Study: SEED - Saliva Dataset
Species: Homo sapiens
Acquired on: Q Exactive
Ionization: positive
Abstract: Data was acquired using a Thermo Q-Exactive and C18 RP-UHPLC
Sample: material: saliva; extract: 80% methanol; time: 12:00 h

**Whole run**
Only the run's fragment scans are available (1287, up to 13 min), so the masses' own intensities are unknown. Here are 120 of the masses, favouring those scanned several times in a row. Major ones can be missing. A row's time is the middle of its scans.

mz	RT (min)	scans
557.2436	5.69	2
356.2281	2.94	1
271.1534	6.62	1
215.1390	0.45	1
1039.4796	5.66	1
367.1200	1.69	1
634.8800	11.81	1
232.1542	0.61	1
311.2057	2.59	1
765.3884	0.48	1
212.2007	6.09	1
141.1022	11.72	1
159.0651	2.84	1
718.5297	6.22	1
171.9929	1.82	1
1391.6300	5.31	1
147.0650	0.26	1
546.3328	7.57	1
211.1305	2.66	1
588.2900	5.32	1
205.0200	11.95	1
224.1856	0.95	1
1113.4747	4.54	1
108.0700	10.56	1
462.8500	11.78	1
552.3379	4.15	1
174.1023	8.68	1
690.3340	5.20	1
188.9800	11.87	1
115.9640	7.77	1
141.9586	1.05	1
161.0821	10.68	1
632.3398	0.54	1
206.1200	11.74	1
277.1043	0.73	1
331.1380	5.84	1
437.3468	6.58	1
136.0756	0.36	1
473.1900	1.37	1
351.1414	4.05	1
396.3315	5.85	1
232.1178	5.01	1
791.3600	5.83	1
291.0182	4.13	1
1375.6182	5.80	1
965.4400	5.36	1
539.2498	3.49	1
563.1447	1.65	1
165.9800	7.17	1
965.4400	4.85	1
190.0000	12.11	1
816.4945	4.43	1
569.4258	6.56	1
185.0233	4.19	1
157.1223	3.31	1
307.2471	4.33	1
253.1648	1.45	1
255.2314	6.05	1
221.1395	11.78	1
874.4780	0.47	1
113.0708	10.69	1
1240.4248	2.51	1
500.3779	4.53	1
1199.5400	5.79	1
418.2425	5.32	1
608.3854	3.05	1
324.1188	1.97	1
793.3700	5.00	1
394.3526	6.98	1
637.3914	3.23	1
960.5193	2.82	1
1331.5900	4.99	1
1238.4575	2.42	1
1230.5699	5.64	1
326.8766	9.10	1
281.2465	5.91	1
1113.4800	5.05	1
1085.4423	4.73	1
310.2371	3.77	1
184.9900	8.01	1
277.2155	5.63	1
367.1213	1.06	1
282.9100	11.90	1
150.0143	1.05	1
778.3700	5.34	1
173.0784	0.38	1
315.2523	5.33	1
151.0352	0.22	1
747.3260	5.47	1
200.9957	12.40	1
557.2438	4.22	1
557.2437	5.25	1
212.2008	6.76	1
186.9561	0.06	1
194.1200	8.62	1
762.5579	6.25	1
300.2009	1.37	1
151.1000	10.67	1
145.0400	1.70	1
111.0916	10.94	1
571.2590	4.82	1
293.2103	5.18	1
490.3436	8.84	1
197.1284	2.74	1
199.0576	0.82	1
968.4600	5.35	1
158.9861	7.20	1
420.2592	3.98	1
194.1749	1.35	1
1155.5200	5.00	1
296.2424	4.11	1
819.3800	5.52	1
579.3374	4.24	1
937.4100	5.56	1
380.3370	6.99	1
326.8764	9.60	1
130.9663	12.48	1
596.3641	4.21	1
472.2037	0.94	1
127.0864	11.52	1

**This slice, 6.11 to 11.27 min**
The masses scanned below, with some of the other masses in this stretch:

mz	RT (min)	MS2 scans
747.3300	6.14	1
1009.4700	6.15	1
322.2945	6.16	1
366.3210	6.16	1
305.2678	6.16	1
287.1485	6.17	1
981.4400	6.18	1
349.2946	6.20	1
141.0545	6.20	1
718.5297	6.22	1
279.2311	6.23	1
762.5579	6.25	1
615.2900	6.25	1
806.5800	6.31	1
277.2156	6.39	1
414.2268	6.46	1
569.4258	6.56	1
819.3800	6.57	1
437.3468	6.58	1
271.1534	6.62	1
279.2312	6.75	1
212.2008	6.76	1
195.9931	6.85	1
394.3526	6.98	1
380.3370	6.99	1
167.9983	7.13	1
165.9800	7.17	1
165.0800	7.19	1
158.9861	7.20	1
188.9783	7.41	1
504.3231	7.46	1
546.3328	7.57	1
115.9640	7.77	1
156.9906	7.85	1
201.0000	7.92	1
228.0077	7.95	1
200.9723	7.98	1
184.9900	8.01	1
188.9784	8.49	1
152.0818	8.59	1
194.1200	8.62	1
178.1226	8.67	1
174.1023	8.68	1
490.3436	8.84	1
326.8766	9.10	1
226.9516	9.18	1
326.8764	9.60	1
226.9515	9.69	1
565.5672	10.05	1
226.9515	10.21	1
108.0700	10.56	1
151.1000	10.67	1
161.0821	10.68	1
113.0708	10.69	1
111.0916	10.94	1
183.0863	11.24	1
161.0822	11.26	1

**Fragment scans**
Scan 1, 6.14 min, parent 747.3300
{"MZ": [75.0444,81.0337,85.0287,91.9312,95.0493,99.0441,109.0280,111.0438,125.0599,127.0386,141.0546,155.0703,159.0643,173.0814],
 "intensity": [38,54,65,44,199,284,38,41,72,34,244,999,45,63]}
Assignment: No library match. Formula candidates: C49H47O7+ 0.39. Small ions: 125.0599 C7H9O2+, 95.0493 C6H7O+, 85.0287 C4H5O2+, 81.0337 C5H5O+.

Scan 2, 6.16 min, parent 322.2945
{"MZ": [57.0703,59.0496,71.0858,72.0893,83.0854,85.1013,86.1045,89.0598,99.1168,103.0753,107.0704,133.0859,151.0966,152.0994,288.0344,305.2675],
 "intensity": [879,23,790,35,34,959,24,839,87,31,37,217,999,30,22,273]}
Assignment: [M+NH4]+ of C17H36O4; probably 2-[2-(2-undecoxyethoxy)ethoxy]ethanol, CCCCCCCCCCCOCCOCCOCCO or a near isomer. Likely class: Organooxygen compounds.
Peak formulas, by exact mass:
- 305.2675 C17H37O4+ (NH3 lost)
- 151.0966 C6H15O4+
- 99.1168 C7H15+
- 85.1013 C6H13+
- 71.0858 C5H11+
- 57.0703 C4H9+

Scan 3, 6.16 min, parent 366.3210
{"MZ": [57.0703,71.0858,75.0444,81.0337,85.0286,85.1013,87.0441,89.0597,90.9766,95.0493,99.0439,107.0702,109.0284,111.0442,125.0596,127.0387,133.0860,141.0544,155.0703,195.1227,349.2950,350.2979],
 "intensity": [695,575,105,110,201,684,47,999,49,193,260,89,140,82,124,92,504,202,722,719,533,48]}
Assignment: Tentatively 2-[2-[2-(2-undecoxyethoxy)ethoxy]ethoxy]ethanol, CCCCCCCCCCCOCCOCCOCCOCCO or a related isomer (C19H40O5, [M+NH4]+). Likely class: Organooxygen compounds.
Possible structures for C19H40O5 [M+NH4]+ (probability):
- 2-[2-[2-(2-undecoxyethoxy)ethoxy]ethoxy]ethanol, CCCCCCCCCCCOCCOCCOCCOCCO 27%
- 2-[2-[2-[2-(3-methyldecoxy)ethoxy]ethoxy]ethoxy]ethanol, CCCCCCCC(C)CCOCCOCCOCCOCCO 6%
- 2-[2-[2-[2-(8-methyldecoxy)ethoxy]ethoxy]ethoxy]ethanol, CCC(C)CCCCCCCOCCOCCOCCOCCO 5%
- other 62%
Peak formulas, by exact mass:
- 349.2950 C19H41O5+ (NH3 lost)
- 195.1227 C8H19O5+
- 125.0596 C7H9O2+
- 111.0442 C6H7O2+
- 107.0702 C4H11O3+
- 99.0439 C5H7O2+
- 95.0493 C6H7O+
- 87.0441 C4H7O2+
- 85.1013 C6H13+
- 85.0286 C4H5O2+
- 81.0337 C5H5O+
- 75.0444 C3H7O2+
- 71.0858 C5H11+
- 57.0703 C4H9+

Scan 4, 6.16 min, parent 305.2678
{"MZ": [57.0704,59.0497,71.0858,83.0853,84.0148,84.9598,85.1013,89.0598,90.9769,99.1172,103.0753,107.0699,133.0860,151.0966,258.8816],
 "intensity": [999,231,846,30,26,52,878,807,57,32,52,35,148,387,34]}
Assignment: Elutes with scan 2, and together they fit one molecule, C17H36O4, as [M+NH4]+ there and [M+H]+ here. The ion is then C17H37O4+.
Peak formulas, by exact mass:
- 151.0966 C6H15O4+
- 103.0753 C5H11O2+
- 85.1013 C6H13+
- 71.0858 C5H11+
- 59.0497 C3H7O+
- 57.0704 C4H9+

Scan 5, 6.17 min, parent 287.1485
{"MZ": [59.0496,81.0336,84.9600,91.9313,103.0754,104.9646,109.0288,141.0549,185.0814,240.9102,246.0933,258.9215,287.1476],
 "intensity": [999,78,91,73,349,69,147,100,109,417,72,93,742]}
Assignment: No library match. No confident formula. Small ions: 141.0549 C7H9O3+, 109.0288 C6H5O2+, 103.0754 C5H11O2+, 81.0336 C5H5O+, 59.0496 C3H7O+.

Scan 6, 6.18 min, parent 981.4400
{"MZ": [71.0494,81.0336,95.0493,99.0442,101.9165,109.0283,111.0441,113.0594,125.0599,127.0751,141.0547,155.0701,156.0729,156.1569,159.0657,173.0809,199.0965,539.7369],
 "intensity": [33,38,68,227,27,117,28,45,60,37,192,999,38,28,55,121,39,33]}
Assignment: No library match. No confident formula. Small ions: 141.0547 C7H9O3+, 125.0599 C7H9O2+, 99.0442 C5H7O2+, 95.0493 C6H7O+.

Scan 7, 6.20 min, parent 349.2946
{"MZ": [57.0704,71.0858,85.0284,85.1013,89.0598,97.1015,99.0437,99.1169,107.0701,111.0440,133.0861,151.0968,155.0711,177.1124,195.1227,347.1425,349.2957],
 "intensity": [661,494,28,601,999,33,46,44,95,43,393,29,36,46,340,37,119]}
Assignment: Comes out with scan 3, and the two masses fit one molecule, C19H40O5, as [M+NH4]+ there and [M+H]+ here. That would make the ion C19H41O5+.
Peak formulas, by exact mass:
- 349.2957 C19H41O5+ precursor
- 195.1227 C8H19O5+
- 111.0440 C6H7O2+
- 107.0701 C4H11O3+
- 99.1169 C7H15+
- 99.0437 C5H7O2+
- 85.1013 C6H13+
- 71.0858 C5H11+
- 57.0704 C4H9+

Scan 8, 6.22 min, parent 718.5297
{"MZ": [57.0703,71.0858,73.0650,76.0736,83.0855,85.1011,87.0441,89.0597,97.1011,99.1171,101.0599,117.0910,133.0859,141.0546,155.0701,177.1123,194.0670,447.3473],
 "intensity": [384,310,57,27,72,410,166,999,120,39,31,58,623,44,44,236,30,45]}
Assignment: Ion C35H76NO13+, likely [M+NH4]+ of C35H72O13; structure open. Likely class: Organooxygen compounds.
Possible structures for C35H72O13 [M+NH4]+ (probability):
- CCCCCCCCCCCOCCOCCOCCOCCOCCOCCOCCOCCOCCOCCOCCOCCO 48%
- other 52%
Peak formulas, by exact mass:
- 177.1123 C8H17O4+
- 155.0701 C8H11O3+
- 141.0546 C7H9O3+
- 133.0859 C6H13O3+
- 117.0910 C6H13O2+
- 97.1011 C7H13+
- 89.0597 C4H9O2+
- 87.0441 C4H7O2+
- 85.1011 C6H13+
- 83.0855 C6H11+
- 73.0650 C4H9O+
- 71.0858 C5H11+
- 57.0703 C4H9+

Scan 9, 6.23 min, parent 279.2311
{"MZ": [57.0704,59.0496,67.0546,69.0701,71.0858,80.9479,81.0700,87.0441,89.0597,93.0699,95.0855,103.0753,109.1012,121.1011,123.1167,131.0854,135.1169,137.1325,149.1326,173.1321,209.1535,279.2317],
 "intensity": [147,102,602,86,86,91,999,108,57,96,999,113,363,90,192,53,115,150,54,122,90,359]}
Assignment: Composition C18H31O2+; not identified further.
Peak formulas, by exact mass:
- 279.2317 C18H31O2+ precursor
- 209.1535 C13H21O2+ (C5H10 lost)
- 149.1326 C11H17+
- 137.1325 C10H17+
- 135.1169 C10H15+
- 131.0854 C10H11+
- 123.1167 C9H15+
- 121.1011 C9H13+
- 109.1012 C8H13+
- 103.0753 C5H11O2+
- 95.0855 C7H11+
- 93.0699 C7H9+
- 87.0441 C4H7O2+
- 81.0700 C6H9+
- 71.0858 C5H11+
- 69.0701 C5H9+
- 67.0546 C5H7+
- 59.0496 C3H7O+
- 57.0704 C4H9+

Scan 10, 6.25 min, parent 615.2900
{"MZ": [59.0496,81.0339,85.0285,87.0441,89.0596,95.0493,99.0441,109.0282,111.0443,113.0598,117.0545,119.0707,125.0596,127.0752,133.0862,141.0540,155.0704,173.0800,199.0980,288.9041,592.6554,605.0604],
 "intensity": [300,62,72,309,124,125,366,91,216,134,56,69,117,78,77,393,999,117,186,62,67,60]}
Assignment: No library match. No confident formula. Small ions: 155.0704 C8H11O3+, 133.0862 C6H13O3+, 119.0707 C5H11O3+, 117.0545 C5H9O3+, 113.0598 C6H9O2+, 111.0443 C6H7O2+, 95.0493 C6H7O+, 89.0596 C4H9O2+, 87.0441 C4H7O2+, 85.0285 C4H5O2+, 81.0339 C5H5O+, 59.0496 C3H7O+.

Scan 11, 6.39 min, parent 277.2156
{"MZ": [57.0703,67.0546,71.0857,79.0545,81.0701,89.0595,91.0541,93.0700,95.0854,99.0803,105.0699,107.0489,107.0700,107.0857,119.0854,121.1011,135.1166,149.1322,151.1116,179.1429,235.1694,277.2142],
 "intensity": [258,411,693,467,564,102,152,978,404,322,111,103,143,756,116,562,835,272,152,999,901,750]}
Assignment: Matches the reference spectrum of FA 18:3;O: C18H30O3, ion [M+H-H2O]+.
Peak formulas, by exact mass:
- 277.2142 C18H29O2+ precursor
- 235.1694 C15H23O2+ (C3H6 lost)
- 179.1429 C12H19O+ (C6H10O lost)
- 151.1116 C10H15O+
- 149.1322 C11H17+
- 135.1166 C10H15+
- 121.1011 C9H13+
- 119.0854 C9H11+
- 107.0857 C8H11+
- 105.0699 C8H9+
- 99.0803 C6H11O+
- 95.0854 C7H11+
- 93.0700 C7H9+
- 91.0541 C7H7+
- 81.0701 C6H9+
- 79.0545 C6H7+
- 71.0857 C5H11+
- 67.0546 C5H7+
- 57.0703 C4H9+

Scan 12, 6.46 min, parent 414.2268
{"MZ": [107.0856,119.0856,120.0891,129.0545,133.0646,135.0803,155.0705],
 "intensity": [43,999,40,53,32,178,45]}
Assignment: Composition C24H32NO5+; not identified further.
Peak formulas, by exact mass:
- 155.0705 C8H11O3+
- 135.0803 C9H11O+
- 129.0545 C6H9O3+
- 119.0856 C9H11+
- 107.0856 C8H11+

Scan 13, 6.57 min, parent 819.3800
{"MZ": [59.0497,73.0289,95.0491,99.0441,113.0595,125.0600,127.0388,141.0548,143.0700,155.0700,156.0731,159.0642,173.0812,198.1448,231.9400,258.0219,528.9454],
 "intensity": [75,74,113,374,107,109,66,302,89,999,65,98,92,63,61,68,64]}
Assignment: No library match. No confident formula. Small ions: 141.0548 C7H9O3+, 125.0600 C7H9O2+, 73.0289 C3H5O2+, 59.0497 C3H7O+.

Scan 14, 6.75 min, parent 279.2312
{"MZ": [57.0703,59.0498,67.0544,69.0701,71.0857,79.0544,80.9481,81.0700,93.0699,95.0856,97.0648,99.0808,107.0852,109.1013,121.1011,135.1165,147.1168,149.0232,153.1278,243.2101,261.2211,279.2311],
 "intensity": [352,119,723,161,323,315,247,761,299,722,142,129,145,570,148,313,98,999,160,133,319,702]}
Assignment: Composition C18H31O2+; not identified further. Likely class: Fatty Acyls.
Peak formulas, by exact mass:
- 279.2311 C18H31O2+ precursor
- 261.2211 C18H29O+ (H2O lost)
- 243.2101 C18H27+ (2 H2O lost)
- 153.1278 C10H17O+
- 147.1168 C11H15+
- 135.1165 C10H15+
- 121.1011 C9H13+
- 109.1013 C8H13+
- 107.0852 C8H11+
- 99.0808 C6H11O+
- 97.0648 C6H9O+
- 95.0856 C7H11+
- 93.0699 C7H9+
- 81.0700 C6H9+
- 79.0544 C6H7+
- 71.0857 C5H11+
- 69.0701 C5H9+
- 67.0544 C5H7+
- 59.0498 C3H7O+
- 57.0703 C4H9+

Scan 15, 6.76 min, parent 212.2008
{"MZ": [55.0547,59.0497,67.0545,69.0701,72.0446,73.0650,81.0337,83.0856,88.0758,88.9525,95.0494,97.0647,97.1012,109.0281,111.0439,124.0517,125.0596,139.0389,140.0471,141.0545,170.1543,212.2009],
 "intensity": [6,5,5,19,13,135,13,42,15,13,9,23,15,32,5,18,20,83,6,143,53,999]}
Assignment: Composition C13H26NO+; not identified further. Likely class: Prenol lipids.
Peak formulas, by exact mass:
- 212.2009 C13H26NO+ precursor
- 170.1543 C10H20NO+ (C3H6 lost)
- 97.1012 C7H13+
- 97.0647 C6H9O+
- 95.0494 C6H7O+
- 88.0758 C4H10NO+
- 83.0856 C6H11+
- 81.0337 C5H5O+
- 73.0650 C4H9O+
- 72.0446 C3H6NO+
- 69.0701 C5H9+
- 55.0547 C4H7+

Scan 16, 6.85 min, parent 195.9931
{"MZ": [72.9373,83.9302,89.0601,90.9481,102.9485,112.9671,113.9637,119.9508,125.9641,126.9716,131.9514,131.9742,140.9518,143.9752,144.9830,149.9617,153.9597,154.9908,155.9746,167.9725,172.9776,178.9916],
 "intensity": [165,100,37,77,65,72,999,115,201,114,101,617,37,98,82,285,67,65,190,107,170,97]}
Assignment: Reads as inorganic or metal-containing ion.

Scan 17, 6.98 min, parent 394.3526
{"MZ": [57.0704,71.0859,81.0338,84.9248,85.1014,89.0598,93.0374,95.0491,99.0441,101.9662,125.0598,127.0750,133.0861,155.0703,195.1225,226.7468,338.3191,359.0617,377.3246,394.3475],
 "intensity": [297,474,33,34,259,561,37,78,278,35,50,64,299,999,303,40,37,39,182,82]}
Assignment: Ion C21H48NO5+, likely [M+NH4]+ of C21H44O5; structure open. Likely class: Organooxygen compounds.
Possible structures for C21H44O5 [M+NH4]+ (probability):
- 2-[2-[2-(2-tridecoxyethoxy)ethoxy]ethoxy]ethanol, CCCCCCCCCCCCCOCCOCCOCCOCCO 44%
- 2-[2-[2-[2-(11-methyldodecoxy)ethoxy]ethoxy]ethoxy]ethanol, CC(C)CCCCCCCCCCOCCOCCOCCOCCO 5%
- other 51%
Peak formulas, by exact mass:
- 377.3246 C21H45O5+ (NH3 lost)
- 195.1225 C8H19O5+
- 127.0750 C7H11O2+
- 125.0598 C7H9O2+
- 99.0441 C5H7O2+
- 95.0491 C6H7O+
- 85.1014 C6H13+
- 71.0859 C5H11+
- 57.0704 C4H9+

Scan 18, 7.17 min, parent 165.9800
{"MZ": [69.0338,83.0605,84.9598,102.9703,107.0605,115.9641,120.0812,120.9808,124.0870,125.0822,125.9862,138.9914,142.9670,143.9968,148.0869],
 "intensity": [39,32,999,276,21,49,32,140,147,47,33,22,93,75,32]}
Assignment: Reads as inorganic or metal-containing ion.

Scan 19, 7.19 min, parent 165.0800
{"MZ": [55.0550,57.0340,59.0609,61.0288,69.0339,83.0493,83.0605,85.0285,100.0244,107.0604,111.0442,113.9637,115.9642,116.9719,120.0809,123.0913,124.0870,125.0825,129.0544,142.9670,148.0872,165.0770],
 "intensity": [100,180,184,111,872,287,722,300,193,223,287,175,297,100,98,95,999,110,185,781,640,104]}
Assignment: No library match. No confident formula. Small ions: 120.0809 C8H10N+, 111.0442 C6H7O2+, 59.0609 C2H7N2+, 57.0340 C3H5O+, 55.0550 C4H7+.

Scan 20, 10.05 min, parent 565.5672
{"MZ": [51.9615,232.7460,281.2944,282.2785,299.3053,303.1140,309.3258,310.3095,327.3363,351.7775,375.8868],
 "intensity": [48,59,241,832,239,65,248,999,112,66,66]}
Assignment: [M+H]+ of C36H72N2O2; probably N-[2-(hexadecanoylamino)ethyl]octadecanamide, CCCCCCCCCCCCCCCCCC(=O)NCCNC(=O)CCCCCCCCCCCCCCC or a near isomer.
Peak formulas, by exact mass:
- 327.3363 C20H43N2O+
- 310.3095 C20H40NO+
- 309.3258 C20H41N2+
- 299.3053 C18H39N2O+
- 282.2785 C18H36NO+
- 281.2944 C18H37N2+

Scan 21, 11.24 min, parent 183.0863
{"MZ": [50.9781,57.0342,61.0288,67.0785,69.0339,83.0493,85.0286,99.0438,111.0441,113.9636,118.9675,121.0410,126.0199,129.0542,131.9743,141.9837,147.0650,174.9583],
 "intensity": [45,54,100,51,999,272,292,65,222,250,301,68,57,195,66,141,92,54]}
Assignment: [M+H]+ of C6H14O6; probably Mannitol, OCC(O)C(O)C(O)C(O)CO or a near isomer.
Peak formulas, by exact mass:
- 147.0650 C6H11O4+ (2 H2O lost)
- 129.0542 C6H9O3+ (3 H2O lost)
- 111.0441 C6H7O2+
- 99.0438 C5H7O2+
- 85.0286 C4H5O2+
- 83.0493 C5H7O+
- 69.0339 C4H5O+
- 61.0288 C2H5O2+
- 57.0342 C3H5O+

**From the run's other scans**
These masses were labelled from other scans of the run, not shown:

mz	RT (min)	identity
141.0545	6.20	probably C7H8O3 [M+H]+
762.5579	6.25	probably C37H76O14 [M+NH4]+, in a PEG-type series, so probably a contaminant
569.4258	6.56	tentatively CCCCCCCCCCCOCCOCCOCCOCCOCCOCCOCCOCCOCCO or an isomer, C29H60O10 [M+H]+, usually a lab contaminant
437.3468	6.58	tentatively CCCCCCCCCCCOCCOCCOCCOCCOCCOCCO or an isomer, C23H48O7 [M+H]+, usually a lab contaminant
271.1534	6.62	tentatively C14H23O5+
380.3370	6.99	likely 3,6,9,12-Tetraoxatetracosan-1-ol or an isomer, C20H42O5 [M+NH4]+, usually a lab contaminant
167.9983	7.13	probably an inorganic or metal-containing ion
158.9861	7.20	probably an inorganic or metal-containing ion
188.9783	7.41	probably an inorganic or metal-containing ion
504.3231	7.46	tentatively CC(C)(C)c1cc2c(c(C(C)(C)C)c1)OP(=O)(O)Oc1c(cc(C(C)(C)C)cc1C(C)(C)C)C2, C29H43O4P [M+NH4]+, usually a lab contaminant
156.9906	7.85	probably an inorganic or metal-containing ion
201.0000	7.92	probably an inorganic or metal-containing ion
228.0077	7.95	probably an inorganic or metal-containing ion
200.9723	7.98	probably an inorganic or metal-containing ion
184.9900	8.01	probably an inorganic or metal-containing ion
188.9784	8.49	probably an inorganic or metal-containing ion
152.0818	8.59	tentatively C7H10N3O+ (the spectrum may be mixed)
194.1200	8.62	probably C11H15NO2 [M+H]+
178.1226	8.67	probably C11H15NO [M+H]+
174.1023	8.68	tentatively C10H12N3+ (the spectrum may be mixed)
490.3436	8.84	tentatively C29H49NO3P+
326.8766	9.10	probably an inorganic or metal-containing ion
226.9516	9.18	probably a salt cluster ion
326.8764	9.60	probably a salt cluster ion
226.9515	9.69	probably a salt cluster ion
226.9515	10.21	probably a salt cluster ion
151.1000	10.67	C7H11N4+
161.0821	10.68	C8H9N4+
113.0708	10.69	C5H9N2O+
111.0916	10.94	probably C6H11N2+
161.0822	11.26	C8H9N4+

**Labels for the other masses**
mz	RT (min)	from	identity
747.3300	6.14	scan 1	unknown
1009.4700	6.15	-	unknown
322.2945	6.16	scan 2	likely 2-[2-(2-undecoxyethoxy)ethoxy]ethanol or an isomer, C17H36O4 [M+NH4]+, usually a lab contaminant
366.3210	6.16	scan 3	tentatively 2-[2-[2-(2-undecoxyethoxy)ethoxy]ethoxy]ethanol or an isomer, C19H40O5 [M+NH4]+, usually a lab contaminant
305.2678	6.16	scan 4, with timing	probably [M+H]+ of the molecule that gives 322.2945 (likely 2-[2-(2-undecoxyethoxy)ethoxy]ethanol or an isomer), usually a lab contaminant
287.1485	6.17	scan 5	unknown
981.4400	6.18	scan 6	unknown
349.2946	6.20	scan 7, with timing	probably [M+H]+ of the molecule that gives 366.3210 (C19H40O5), usually a lab contaminant
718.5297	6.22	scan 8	probably C35H72O13 [M+NH4]+, in a PEG-type series, so probably a contaminant
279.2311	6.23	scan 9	C18H31O2+
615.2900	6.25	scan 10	unknown
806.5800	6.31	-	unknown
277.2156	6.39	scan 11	putatively FA 18:3;O, C18H30O3 [M+H-H2O]+
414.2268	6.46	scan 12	C24H32NO5+
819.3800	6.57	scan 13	unknown
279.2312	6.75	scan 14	C18H31O2+
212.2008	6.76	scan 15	C13H26NO+
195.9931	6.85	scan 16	probably an inorganic or metal-containing ion
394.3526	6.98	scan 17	probably C21H44O5 [M+NH4]+
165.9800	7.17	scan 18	probably an inorganic or metal-containing ion
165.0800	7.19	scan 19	unknown
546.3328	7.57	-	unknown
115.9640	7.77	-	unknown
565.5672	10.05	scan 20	likely N-[2-(hexadecanoylamino)ethyl]octadecanamide or an isomer, C36H72N2O2 [M+H]+, usually a lab contaminant
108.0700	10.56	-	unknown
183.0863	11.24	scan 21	likely Mannitol or an isomer, C6H14O6 [M+H]+

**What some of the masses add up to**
- At 6.16 min, 2 masses probably come from one molecule, likely 2-[2-(2-undecoxyethoxy)ethoxy]ethanol or an isomer (C17H36O4), usually a lab contaminant: 322.2945 [M+NH4]+ and 305.2678 [M+H]+.
- At 6.16 min, 2 masses probably come from one molecule, tentatively 2-[2-[2-(2-undecoxyethoxy)ethoxy]ethoxy]ethanol or an isomer (C19H40O5), usually a lab contaminant: 366.3210 [M+NH4]+ and 349.2946 [M+H]+.